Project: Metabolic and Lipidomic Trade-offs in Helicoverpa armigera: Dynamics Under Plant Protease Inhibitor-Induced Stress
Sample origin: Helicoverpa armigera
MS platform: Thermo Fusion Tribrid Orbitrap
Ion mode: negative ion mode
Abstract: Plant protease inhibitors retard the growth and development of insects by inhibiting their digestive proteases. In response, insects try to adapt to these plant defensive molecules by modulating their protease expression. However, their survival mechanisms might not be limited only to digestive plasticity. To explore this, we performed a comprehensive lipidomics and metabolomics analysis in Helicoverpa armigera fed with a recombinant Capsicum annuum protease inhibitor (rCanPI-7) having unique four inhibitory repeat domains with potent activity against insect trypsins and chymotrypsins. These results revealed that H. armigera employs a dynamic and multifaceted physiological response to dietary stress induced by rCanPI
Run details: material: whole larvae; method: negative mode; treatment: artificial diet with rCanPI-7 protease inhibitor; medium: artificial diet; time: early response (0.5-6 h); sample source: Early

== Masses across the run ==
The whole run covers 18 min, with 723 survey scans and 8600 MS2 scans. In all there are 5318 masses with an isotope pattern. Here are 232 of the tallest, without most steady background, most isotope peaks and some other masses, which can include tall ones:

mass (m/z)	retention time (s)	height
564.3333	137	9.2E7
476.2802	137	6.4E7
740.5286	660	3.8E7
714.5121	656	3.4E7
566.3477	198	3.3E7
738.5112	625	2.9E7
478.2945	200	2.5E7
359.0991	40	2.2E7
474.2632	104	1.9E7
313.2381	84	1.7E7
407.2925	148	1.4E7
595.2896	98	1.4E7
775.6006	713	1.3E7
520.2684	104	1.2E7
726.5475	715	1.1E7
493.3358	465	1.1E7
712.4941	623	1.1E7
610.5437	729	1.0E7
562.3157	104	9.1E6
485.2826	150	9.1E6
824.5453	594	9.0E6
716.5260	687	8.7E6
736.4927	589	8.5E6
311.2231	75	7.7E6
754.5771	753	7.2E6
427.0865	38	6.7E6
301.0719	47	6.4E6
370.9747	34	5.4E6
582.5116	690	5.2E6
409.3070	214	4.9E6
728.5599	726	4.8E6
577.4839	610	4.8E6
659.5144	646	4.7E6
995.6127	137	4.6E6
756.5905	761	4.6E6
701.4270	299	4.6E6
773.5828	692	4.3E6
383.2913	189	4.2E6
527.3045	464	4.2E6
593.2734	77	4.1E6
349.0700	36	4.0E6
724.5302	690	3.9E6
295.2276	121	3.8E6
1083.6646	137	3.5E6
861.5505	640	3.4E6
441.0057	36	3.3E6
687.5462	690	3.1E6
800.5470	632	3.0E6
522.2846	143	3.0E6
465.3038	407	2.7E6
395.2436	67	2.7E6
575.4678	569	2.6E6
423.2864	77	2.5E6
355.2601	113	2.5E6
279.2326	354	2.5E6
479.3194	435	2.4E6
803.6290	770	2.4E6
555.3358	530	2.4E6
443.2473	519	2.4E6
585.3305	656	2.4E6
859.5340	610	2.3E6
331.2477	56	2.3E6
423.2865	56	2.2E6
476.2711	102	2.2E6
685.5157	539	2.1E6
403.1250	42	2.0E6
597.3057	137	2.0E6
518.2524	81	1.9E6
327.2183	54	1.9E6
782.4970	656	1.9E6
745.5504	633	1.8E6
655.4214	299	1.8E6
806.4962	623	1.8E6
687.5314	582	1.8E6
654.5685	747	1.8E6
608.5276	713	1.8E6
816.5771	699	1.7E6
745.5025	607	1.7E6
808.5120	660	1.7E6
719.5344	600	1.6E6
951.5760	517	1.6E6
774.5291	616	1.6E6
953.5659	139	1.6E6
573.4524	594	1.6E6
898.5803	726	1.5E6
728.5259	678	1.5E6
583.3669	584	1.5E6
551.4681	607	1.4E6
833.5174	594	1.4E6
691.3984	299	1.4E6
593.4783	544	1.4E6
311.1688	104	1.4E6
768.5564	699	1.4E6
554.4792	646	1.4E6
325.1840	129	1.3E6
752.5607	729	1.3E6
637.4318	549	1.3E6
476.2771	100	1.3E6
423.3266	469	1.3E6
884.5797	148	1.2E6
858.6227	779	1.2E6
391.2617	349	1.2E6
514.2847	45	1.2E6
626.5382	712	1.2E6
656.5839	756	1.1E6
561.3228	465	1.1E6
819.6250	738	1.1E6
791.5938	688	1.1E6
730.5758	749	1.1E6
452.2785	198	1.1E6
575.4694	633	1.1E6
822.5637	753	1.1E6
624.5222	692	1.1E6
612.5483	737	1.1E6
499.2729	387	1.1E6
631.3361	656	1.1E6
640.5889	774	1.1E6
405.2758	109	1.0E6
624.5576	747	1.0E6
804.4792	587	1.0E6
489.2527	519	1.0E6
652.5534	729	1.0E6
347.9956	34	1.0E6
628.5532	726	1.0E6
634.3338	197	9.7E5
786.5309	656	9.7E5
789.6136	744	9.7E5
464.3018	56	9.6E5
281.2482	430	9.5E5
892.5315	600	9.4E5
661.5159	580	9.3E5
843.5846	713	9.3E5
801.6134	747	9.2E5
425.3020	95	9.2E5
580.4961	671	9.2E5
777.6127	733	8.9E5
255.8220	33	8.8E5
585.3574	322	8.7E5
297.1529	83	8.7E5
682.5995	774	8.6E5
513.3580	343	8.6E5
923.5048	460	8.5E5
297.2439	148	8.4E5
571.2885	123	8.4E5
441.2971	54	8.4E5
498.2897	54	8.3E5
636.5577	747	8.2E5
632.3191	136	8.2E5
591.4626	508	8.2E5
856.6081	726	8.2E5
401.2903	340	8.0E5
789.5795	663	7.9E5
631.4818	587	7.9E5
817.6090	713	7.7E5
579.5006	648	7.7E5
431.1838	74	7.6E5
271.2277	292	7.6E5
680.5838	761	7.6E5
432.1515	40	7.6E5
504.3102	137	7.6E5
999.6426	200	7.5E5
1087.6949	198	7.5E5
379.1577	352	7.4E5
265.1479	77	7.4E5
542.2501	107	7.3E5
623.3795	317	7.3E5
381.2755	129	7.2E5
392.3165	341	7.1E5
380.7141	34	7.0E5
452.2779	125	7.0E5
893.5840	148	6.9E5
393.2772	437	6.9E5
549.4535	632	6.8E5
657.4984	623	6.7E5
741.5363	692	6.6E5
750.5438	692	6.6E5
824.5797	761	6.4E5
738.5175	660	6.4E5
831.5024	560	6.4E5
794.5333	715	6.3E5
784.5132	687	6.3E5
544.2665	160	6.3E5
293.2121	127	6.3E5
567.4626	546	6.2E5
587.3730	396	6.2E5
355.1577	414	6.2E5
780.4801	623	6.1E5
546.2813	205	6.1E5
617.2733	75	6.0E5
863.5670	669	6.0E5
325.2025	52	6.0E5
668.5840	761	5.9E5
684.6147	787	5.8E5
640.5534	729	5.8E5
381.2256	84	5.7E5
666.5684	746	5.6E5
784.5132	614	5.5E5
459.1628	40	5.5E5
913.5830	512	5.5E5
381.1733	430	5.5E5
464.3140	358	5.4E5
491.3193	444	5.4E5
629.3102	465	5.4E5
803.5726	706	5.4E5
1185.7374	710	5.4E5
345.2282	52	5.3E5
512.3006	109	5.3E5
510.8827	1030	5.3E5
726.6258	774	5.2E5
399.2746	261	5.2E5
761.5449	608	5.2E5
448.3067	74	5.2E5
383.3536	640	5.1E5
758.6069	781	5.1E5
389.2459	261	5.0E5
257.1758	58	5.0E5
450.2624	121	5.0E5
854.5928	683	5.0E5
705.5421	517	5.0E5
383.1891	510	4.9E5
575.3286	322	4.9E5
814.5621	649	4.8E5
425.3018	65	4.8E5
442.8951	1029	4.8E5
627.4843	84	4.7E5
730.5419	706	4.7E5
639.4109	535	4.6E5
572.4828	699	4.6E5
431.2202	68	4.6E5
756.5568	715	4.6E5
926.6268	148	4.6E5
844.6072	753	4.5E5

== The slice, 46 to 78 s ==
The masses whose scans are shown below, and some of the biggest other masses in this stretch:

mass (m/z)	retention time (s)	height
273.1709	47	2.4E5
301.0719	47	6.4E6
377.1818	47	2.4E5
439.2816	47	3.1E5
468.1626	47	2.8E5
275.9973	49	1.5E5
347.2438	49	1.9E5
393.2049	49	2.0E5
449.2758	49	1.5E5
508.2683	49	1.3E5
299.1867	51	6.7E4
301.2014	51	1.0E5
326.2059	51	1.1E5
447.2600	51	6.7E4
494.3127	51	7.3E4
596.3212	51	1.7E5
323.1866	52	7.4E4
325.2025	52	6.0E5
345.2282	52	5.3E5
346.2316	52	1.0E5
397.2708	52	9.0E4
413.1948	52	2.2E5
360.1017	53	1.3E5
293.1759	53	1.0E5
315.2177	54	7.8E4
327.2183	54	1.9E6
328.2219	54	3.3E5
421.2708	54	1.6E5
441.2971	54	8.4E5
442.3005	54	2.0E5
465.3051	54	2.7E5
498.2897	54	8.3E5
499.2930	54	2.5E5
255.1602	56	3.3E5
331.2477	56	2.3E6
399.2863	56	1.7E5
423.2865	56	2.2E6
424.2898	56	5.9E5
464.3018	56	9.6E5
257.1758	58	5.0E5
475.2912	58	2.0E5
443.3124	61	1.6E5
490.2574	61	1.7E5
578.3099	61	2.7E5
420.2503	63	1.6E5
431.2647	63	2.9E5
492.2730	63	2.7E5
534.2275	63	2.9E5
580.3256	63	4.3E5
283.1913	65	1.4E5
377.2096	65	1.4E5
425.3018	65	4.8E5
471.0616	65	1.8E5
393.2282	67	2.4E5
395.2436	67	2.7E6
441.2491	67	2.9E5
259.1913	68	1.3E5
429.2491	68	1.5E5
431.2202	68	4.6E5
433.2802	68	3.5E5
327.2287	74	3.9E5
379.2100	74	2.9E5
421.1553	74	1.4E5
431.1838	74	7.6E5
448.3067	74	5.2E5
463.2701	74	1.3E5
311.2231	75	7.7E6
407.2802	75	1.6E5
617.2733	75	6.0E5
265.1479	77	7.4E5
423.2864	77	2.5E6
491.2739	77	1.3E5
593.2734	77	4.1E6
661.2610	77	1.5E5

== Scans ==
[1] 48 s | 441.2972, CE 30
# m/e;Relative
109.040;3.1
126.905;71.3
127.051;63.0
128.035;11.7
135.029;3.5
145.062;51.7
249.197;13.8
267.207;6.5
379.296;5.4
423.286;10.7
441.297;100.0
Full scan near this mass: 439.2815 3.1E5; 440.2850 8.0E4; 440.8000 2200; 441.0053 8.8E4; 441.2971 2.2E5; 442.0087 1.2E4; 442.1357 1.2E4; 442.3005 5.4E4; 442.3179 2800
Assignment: Likely formula C23H42N2O6 ([M-H]-, ion C23H41N2O6-). Estimated probability 1.00. Likely class: Carboxylic acids and derivatives.
Peak assignments:
  441.297: C23H41N2O6- precursor
  423.286: C23H39N2O5- loss of H2O
  379.296: C22H39N2O3- loss of CH2O3
  267.207: C15H27N2O2-
  249.197: C15H25N2O-
  145.062: C5H9N2O3-
  135.029: C4H7O5-
  128.035: C5H6NO3-
  127.051: C5H7N2O2-
  109.040: C5H5N2O-

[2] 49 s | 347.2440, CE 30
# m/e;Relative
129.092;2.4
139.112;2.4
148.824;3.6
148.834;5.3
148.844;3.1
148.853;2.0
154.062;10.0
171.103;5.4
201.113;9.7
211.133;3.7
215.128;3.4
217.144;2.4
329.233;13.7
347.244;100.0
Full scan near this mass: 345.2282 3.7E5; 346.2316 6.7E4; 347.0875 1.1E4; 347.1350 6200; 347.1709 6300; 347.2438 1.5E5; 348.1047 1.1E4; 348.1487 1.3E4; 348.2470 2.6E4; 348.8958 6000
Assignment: Likely formula C18H36O6 ([M-H]-, ion C18H35O6-). Estimated probability 0.96.
Peak assignments:
  347.244: C18H35O6- precursor
  329.233: C18H33O5- loss of H2O
  217.144: C11H21O4-
  215.128: C11H19O4-
  201.113: C10H17O4-
  171.103: C9H15O3-
  139.112: C9H15O-
  129.092: C7H13O2-
Possible structures for C18H36O6 [M-H]- (probability):
  9,10,12,13-Tetrahydroxyoctadecanoic acid, CCCCCC(O)C(O)CC(O)C(O)CCCCCCCC(=O)O 49%
  9,10,11,12-tetrahydroxyoctadecanoic acid, CCCCCCC(O)C(O)C(O)C(O)CCCCCCCC(=O)O 6%
  other 45%

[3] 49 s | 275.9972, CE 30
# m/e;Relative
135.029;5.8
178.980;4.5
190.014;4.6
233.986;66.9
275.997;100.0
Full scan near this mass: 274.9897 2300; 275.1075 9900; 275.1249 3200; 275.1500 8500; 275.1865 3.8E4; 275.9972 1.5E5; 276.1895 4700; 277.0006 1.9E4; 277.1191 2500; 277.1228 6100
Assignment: Likely formula C12H7NO5S ([M-H]-, ion C12H6NO5S-). Estimated probability 0.95.

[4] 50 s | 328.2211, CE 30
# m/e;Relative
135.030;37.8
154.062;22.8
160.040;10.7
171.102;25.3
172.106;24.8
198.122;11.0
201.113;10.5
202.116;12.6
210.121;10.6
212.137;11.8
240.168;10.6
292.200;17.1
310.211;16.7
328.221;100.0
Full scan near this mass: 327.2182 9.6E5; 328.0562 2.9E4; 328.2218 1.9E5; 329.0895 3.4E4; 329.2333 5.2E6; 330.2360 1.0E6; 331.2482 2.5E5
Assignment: Ion formula C18H31O5-; adduct and structure open. The selected precursor is its M+1 isotope peak.

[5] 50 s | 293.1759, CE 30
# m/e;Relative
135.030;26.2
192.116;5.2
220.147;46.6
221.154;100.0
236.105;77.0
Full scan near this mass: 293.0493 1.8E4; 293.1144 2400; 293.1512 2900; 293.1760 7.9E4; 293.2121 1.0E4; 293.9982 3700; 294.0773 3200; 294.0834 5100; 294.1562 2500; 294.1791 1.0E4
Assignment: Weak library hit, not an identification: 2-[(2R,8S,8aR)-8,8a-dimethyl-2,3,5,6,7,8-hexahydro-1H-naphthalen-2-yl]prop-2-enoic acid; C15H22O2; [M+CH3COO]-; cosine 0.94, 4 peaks. Ranked ion formulas (unconfirmed): C17H25O4- 0.83.

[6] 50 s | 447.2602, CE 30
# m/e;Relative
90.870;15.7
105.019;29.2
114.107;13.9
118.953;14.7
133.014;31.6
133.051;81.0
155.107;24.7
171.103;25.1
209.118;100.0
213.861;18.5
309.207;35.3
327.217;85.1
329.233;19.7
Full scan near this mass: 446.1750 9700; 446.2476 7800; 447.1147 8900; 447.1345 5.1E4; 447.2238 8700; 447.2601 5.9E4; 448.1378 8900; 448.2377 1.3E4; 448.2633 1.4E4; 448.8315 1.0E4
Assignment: Ion formula C22H39O9-; adduct and structure open. Estimated probability 0.95.
Peak assignments:
  329.233: C18H33O5-
  327.217: C18H31O5-
  309.207: C18H29O4-
  209.118: C12H17O3-
  171.103: C9H15O3-
  155.107: C9H15O2-
  133.051: C5H9O4-
  133.014: C4H5O5-
  105.019: C3H5O4-

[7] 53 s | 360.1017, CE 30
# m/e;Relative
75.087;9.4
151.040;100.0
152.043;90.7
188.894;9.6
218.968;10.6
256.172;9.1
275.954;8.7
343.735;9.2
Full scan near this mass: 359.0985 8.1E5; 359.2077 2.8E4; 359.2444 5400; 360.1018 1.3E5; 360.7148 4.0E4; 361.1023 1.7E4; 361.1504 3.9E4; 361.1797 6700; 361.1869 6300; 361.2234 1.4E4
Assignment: Ion formula C15H19O10-; adduct and structure open. The selected precursor is its M+1 isotope peak.

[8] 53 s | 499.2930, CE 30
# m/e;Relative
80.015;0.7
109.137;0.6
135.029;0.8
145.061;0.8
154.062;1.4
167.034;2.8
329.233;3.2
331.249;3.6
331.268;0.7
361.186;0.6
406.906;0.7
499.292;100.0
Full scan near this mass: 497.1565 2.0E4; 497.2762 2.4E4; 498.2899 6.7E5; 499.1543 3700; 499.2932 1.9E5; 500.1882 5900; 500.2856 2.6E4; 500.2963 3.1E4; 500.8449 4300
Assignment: Ion formula probably C26H44NO6S-. The selected precursor is its M+1 isotope peak. Estimated probability 0.72.

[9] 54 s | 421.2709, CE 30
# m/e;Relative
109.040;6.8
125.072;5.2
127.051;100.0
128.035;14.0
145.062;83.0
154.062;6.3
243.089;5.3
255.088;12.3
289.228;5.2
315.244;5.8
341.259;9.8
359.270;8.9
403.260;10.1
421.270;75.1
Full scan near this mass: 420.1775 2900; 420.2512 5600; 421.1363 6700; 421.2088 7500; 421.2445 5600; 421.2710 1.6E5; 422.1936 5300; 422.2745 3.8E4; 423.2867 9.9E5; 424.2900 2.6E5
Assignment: Likely formula C21H40N2O5 ([M+Na-2H]-, ion C21H38N2NaO5-). This ion alone may not settle the call. Estimated probability 0.78.
Peak assignments:
  421.270: C21H38N2NaO5- precursor
  403.260: C21H36N2NaO4- loss of H2O
  341.259: C20H34N2NaO- loss of CH4O4
  315.244: C20H31N2O-
  289.228: C18H29N2O-
  145.062: C5H9N2O3-
  128.035: C5H6NO3-
  127.051: C5H7N2O2-
  125.072: C6H9N2O-
  109.040: C5H5N2O-

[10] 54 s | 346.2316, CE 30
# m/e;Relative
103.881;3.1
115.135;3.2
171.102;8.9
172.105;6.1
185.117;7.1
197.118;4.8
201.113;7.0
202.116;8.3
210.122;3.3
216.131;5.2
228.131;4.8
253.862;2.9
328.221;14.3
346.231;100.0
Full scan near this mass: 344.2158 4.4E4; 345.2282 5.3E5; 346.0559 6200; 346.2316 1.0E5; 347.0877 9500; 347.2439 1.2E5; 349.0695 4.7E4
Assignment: Ion formula C18H33O6-; adduct and structure open. The selected precursor is its M+1 isotope peak.

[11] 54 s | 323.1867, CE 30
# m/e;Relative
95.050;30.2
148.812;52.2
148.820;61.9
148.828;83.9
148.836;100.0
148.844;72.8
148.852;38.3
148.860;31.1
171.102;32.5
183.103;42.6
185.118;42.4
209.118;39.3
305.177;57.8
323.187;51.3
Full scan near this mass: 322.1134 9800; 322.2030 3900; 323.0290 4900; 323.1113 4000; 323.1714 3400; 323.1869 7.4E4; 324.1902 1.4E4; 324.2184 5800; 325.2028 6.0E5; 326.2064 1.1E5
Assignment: Ion formula probably C18H27O5-. Some main peaks are unassigned, so the spectrum may be mixed.

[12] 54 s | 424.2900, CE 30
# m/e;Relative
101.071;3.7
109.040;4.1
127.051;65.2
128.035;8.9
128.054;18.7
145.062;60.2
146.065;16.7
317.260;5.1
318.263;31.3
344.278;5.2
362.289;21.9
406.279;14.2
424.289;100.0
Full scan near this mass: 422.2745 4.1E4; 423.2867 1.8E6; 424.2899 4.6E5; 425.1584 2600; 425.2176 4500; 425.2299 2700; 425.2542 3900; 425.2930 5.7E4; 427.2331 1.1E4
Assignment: Likely formula C23H40N2O5 ([M-H]-, ion C23H39N2O5-). Estimated probability 0.91. Likely class: Carboxylic acids and derivatives. The selected precursor is its M+1 isotope peak.

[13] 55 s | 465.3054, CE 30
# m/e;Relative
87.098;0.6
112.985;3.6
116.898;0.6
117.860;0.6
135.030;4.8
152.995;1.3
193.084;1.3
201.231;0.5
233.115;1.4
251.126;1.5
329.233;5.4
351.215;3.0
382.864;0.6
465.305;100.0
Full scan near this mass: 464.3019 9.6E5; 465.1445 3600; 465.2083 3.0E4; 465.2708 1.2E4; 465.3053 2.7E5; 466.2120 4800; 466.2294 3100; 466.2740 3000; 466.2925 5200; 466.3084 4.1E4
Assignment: Ion formula probably C26H42NO6-. The selected precursor is its M+1 isotope peak.

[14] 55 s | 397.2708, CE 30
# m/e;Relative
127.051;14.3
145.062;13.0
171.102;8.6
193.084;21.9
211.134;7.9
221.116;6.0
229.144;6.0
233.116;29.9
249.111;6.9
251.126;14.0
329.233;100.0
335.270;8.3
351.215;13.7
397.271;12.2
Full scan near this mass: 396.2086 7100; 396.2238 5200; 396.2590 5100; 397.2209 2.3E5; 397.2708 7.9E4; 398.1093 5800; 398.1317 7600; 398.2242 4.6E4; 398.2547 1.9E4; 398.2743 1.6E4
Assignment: Likely formula C21H38N2O5 ([M-H]-, ion C21H37N2O5-). Estimated probability 0.92. Likely class: Carboxylic acids and derivatives.
Peak assignments:
  397.271: C21H37N2O5- precursor
  335.270: C20H35N2O2- loss of CH2O3
  329.233: C18H33O5- loss of C3H4N2
  229.144: C12H21O4-
  211.134: C12H19O3-
  171.102: C9H15O3-
  145.062: C5H9N2O3-
  127.051: C5H7N2O2-
Possible structures for C21H38N2O5 [M-H]- (probability):
  CCCCCCCCC(=O)CCCCCCC(=O)NC(CCC(N)=O)C(=O)O (in silico) 4%
  CCCCCCCC(=O)CCCCCCCC(=O)NC(CCC(N)=O)C(=O)O (in silico) 3%
  CCCCCCC(=O)CCCCCCCCC(=O)NC(CCC(N)=O)C(=O)O (in silico) 3%
  CCCCCC(=O)CCCCCCCCCC(=O)NC(CCC(N)=O)C(=O)O (in silico) 3%
  other 87%

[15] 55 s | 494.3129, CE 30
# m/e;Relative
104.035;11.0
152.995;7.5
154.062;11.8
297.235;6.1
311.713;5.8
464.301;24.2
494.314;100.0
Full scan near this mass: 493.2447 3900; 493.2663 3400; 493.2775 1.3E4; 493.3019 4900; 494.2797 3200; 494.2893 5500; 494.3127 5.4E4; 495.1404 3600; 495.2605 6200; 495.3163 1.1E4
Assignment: Likely Ser-CA, CC(CCC(=O)NC(CO)C(=O)O)C1CCC2C3C(O)CC4CC(O)CCC4(C)C3CC(O)C12C or a close isomer (C27H45NO7, [M-H]-). Estimated probability 0.76. Likely class: Steroids and steroid derivatives.
Peak assignments:
  494.314: C27H44NO7- precursor
  464.301: C26H42NO6- loss of CH2O
  104.035: C3H6NO3-

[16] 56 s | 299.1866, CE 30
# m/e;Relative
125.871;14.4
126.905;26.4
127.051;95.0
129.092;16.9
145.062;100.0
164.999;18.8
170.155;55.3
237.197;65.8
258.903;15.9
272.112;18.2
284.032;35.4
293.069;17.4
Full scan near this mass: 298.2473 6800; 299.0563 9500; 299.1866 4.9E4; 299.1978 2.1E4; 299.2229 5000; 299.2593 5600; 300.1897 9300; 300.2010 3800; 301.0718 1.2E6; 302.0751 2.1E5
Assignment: Ion formula C16H27O5-; adduct and structure open. This scan alone may not settle the call. Some main peaks are unassigned, so the spectrum may be mixed. The spectrum may be mixed.

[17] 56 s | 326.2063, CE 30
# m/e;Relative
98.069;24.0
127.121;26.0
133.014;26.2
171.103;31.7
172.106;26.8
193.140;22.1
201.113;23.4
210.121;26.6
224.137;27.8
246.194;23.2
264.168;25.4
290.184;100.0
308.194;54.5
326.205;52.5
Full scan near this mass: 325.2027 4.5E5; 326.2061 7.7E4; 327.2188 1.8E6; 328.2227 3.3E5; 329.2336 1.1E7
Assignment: Ion formula probably C18H29O5-. The selected precursor is its M+1 isotope peak.

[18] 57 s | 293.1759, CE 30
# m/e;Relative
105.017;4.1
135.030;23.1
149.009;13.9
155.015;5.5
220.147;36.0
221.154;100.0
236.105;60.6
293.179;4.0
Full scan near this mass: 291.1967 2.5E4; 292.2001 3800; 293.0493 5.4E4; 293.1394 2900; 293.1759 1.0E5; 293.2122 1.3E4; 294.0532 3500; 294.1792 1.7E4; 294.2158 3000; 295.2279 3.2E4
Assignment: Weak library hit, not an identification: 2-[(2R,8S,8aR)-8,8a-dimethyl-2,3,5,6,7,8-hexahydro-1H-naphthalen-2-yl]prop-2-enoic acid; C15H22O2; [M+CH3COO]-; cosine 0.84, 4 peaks. Ranked ion formulas (unconfirmed): C17H25O4- 0.86.

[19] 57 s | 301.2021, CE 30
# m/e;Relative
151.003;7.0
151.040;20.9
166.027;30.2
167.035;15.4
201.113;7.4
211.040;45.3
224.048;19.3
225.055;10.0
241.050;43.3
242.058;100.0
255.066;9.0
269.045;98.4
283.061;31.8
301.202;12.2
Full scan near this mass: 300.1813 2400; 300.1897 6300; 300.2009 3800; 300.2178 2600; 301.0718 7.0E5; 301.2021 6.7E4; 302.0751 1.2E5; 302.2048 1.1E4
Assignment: Ion formula probably C16H29O5-. This scan alone may not settle the call. The spectrum may be mixed.

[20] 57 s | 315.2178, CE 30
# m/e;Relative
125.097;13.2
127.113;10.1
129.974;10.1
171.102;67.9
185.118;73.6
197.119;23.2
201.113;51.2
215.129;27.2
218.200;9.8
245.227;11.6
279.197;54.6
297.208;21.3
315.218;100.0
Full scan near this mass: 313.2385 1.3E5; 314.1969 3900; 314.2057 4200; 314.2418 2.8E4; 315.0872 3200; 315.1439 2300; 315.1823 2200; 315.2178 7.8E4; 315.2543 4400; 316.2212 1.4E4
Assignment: Ion formula C17H31O5-; adduct and structure open. Estimated probability 1.00. Likely class: Fatty Acyls.
Peak assignments:
  315.218: C17H31O5- precursor
  297.208: C17H29O4- loss of H2O
  279.197: C17H27O3- loss of 2 H2O
  215.129: C11H19O4-
  201.113: C10H17O4-
  197.119: C11H17O3-
  185.118: C10H17O3-
  171.102: C9H15O3-
  127.113: C8H15O-
  125.097: C8H13O-

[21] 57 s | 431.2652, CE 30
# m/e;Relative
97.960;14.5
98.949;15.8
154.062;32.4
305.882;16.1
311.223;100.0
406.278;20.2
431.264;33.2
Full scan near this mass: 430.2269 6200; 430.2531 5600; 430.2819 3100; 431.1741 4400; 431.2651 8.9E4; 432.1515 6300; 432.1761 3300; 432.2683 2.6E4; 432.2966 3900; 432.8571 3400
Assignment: Ion formula probably C22H39O8-. Estimated probability 0.72.
Peak assignments:
  431.264: C22H39O8- precursor
  311.223: C18H31O4-
Possible structures for C21H38O6 [M+HCOO]- (probability):
  6-deoxyerythronolide B, CCC1OC(=O)C(C)C(O)C(C)C(O)C(C)CC(C)C(=O)C(C)C(O)C1C 12%
  other 88%

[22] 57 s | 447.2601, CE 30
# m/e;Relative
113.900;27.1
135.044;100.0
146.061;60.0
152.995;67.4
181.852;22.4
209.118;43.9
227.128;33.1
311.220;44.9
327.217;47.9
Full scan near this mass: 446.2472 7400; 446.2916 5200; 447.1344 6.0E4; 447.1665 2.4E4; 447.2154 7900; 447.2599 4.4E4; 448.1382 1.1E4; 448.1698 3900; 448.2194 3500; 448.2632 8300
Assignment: Ion formula C22H39O9-; adduct and structure open. This scan alone may not settle the call. Estimated probability 0.94. The spectrum may be mixed.
Peak assignments:
  327.217: C18H31O5-
  227.128: C12H19O4-
  209.118: C12H17O3-
  135.044: C8H7O2-

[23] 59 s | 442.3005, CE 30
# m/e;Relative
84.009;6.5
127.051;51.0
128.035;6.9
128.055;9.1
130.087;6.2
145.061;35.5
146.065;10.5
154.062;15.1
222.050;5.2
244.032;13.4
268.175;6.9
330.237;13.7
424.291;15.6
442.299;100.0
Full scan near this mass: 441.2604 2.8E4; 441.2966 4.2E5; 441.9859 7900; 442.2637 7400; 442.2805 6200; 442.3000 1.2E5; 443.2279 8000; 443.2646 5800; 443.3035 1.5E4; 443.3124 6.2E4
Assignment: Likely formula C23H42N2O6 ([M-H]-, ion C23H41N2O6-). Estimated probability 0.93. Likely class: Carboxylic acids and derivatives. The selected precursor is its M+1 isotope peak.

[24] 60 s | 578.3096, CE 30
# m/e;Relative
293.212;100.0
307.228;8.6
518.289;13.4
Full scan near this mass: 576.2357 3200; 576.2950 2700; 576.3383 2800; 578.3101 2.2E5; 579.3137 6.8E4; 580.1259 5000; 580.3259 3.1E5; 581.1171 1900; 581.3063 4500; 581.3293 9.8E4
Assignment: A weak lead: LPC 18:3;O, C26H48NO8P, [M+HCOO]-. Estimated probability 0.84.
Peak assignments:
  518.289: C25H45NO8P- loss of C2H4O2
  307.228: C19H31O3-
  293.212: C18H29O3-

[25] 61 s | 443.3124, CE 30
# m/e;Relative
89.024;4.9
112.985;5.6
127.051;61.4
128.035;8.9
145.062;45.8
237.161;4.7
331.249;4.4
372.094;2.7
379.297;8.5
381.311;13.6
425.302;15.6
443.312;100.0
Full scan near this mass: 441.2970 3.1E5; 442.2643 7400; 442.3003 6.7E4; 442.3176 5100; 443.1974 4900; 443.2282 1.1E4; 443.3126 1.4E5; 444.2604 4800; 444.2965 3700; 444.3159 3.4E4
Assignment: Likely formula C23H44N2O6 ([M-H]-, ion C23H43N2O6-). Estimated probability 0.99. Likely class: Carboxylic acids and derivatives.
Peak assignments:
  443.312: C23H43N2O6- precursor
  425.302: C23H41N2O5- loss of H2O
  381.311: C22H41N2O3- loss of CH2O3
  379.297: C22H39N2O3- loss of CH2O2 + H2O
  331.249: C18H35O5-
  237.161: C13H21N2O2-
  145.062: C5H9N2O3-
  128.035: C5H6NO3-
  127.051: C5H7N2O2-
  89.024: C3H5O3-
Possible structures for C23H44N2O6 [M-H]- (probability):
  CCCCCCCCC(O)C(O)CCCCCCCC(=O)NC(CCC(N)=O)C(=O)O (in silico) 15%
  CCCCCCCC(O)C(O)CCCCCCCCC(=O)NC(CCC(N)=O)C(=O)O (in silico) 4%
  NC(=O)CCC(NC(=O)CCCCCCCCC(O)CCCCCCCCO)C(=O)O (in silico) 3%
  other 78%

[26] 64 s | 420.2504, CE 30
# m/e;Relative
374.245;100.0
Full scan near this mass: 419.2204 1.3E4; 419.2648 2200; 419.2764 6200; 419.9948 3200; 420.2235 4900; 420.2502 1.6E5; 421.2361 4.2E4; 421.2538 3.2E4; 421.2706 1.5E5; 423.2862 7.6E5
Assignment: Ion formula C22H34N3O5-; adduct and structure open. Estimated probability 0.98.
Peak assignments:
  374.245: C21H32N3O3- loss of CH2O2

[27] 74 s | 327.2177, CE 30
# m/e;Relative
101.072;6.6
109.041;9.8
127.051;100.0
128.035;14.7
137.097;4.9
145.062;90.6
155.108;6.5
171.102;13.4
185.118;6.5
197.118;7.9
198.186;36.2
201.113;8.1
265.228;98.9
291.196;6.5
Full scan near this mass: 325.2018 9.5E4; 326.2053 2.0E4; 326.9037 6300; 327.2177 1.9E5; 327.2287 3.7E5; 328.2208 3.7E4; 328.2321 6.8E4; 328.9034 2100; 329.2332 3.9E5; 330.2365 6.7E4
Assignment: Likely formula C18H32O5 ([M-H]-, ion C18H31O5-). Some main peaks are unassigned, so the spectrum may be mixed. The spectrum may be mixed.

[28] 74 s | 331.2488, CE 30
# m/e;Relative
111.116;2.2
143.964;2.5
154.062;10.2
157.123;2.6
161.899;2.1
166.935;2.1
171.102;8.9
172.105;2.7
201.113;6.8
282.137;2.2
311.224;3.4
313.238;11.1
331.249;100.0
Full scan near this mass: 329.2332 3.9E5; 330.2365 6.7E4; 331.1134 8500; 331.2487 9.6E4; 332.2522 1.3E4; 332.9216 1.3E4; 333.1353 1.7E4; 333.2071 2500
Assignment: Likely formula C18H36O5 ([M-H]-, ion C18H35O5-). Estimated probability 0.96. Likely class: Fatty Acyls.
Peak assignments:
  331.249: C18H35O5- precursor
  313.238: C18H33O4- loss of H2O
  201.113: C10H17O4-
  171.102: C9H15O3-
  157.123: C9H17O2-
Possible structures for C18H36O5 [M-H]- (probability):
  Isophloionolic acid, O=C(O)CCCCCCCC(O)C(O)CCCCCCCCO 18%
  9,10,11-trihydroxyoctadecanoic acid, CCCCCCCC(O)C(O)C(O)CCCCCCCC(=O)O 10%
  9,10,12-trihydroxyoctadecanoic acid, CCCCCCC(O)CC(O)C(O)CCCCCCCC(=O)O 4%
  other 68%

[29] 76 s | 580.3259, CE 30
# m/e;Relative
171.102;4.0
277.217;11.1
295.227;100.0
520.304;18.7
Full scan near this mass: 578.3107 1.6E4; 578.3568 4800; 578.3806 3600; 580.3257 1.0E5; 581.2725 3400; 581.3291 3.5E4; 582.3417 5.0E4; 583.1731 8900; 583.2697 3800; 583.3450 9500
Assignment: A weak lead: LPC 18:2;O, C26H50NO8P, [M+HCOO]-. Estimated probability 0.95.
Peak assignments:
  520.304: C25H47NO8P- loss of C2H4O2
  295.227: C18H31O3-
  277.217: C18H29O2-
  171.102: C9H15O3-

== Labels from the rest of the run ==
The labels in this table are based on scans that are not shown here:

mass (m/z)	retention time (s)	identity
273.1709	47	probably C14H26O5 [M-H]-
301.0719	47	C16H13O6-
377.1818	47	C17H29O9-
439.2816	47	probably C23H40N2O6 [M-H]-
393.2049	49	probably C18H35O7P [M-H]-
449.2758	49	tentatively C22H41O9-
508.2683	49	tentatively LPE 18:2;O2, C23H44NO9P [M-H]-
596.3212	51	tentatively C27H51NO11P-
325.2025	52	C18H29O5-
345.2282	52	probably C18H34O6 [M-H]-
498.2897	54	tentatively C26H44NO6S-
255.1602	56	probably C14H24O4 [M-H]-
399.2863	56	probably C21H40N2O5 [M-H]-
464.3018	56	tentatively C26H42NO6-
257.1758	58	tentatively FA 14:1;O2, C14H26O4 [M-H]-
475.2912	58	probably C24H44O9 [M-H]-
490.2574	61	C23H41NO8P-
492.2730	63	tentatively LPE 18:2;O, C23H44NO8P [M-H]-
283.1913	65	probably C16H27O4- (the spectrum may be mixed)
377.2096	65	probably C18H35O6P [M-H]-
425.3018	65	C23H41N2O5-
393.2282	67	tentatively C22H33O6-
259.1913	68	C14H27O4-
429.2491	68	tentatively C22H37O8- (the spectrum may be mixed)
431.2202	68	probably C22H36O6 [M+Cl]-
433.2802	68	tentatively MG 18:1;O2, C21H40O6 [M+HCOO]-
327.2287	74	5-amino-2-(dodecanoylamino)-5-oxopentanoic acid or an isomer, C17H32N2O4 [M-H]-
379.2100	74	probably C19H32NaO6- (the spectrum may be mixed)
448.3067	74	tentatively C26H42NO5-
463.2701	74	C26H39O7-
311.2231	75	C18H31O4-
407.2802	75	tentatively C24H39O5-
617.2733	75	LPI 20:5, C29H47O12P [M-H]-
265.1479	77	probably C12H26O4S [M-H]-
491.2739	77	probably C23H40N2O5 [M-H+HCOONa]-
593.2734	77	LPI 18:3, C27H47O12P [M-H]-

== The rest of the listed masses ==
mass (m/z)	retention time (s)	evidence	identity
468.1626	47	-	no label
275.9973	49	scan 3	probably C12H7NO5S [M-H]-
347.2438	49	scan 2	probably C18H36O6 [M-H]-
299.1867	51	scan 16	probably C16H27O5- (the spectrum may be mixed)
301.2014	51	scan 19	tentatively C16H29O5- (the spectrum may be mixed)
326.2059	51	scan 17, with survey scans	probably an isotope peak of 325.2025
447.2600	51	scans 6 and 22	C22H39O9-
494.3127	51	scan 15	likely Ser-CA or an isomer, C27H45NO7 [M-H]-
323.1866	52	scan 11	tentatively C18H27O5- (the spectrum may be mixed)
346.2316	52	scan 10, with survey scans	probably an isotope peak of 345.2282
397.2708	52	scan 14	probably C21H38N2O5 [M-H]-
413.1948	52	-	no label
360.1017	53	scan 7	perhaps an isotope peak of C15H19O10-
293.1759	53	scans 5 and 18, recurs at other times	no label (perhaps background, or a peak's tail)
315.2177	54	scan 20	C17H31O5-
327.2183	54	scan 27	probably C18H32O5 [M-H]- (the spectrum may be mixed)
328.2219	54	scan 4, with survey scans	probably an isotope peak of 327.2183
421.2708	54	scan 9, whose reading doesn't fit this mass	no label
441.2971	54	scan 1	probably C23H42N2O6 [M-H]-
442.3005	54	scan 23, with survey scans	probably an isotope peak of 441.2971
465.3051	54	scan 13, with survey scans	probably an isotope peak of 464.3018
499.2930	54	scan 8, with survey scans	probably an isotope peak of 498.2897
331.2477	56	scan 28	probably C18H36O5 [M-H]-
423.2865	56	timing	probably [M-H-H2O]- of the molecule that gives 441.2971 (C23H42N2O6)
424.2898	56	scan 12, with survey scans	probably an isotope peak of 423.2865
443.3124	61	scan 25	probably C23H44N2O6 [M-H]-
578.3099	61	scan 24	tentatively LPC 18:3;O, C26H48NO8P [M+HCOO]-
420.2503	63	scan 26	C22H34N3O5-
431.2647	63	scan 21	tentatively C22H39O8-
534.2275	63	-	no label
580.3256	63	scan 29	tentatively LPC 18:2;O, C26H50NO8P [M+HCOO]-
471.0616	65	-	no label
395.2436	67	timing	probably [M-H]- of the molecule that gives 431.2202 (C22H36O6)
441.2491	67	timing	probably [M+HCOO]- of the molecule that gives 431.2202 (C22H36O6)
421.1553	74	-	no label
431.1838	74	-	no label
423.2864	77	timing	probably [M-H]- of the molecule that gives 491.2739 (C23H40N2O5)
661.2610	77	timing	probably [M-H+HCOONa]- of the molecule that gives 593.2734 (LPI 18:3)

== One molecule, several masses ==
- At 54 s, 2 masses probably come from one molecule, C23H42N2O6: 441.2971 [M-H]- and 423.2865 [M-H-H2O]-.
- At 68 s, 3 masses probably come from one molecule, C22H36O6: 431.2202 [M+Cl]-, 395.2436 [M-H]- and 441.2491 [M+HCOO]-.
- At 77 s, 2 masses probably come from one molecule, LPI 18:3 (C27H47O12P): 593.2734 [M-H]- and 661.2610 [M-H+HCOONa]-.
- At 77 s, 2 masses probably come from one molecule, C23H40N2O5: 491.2739 [M-H+HCOONa]- and 423.2864 [M-H]-.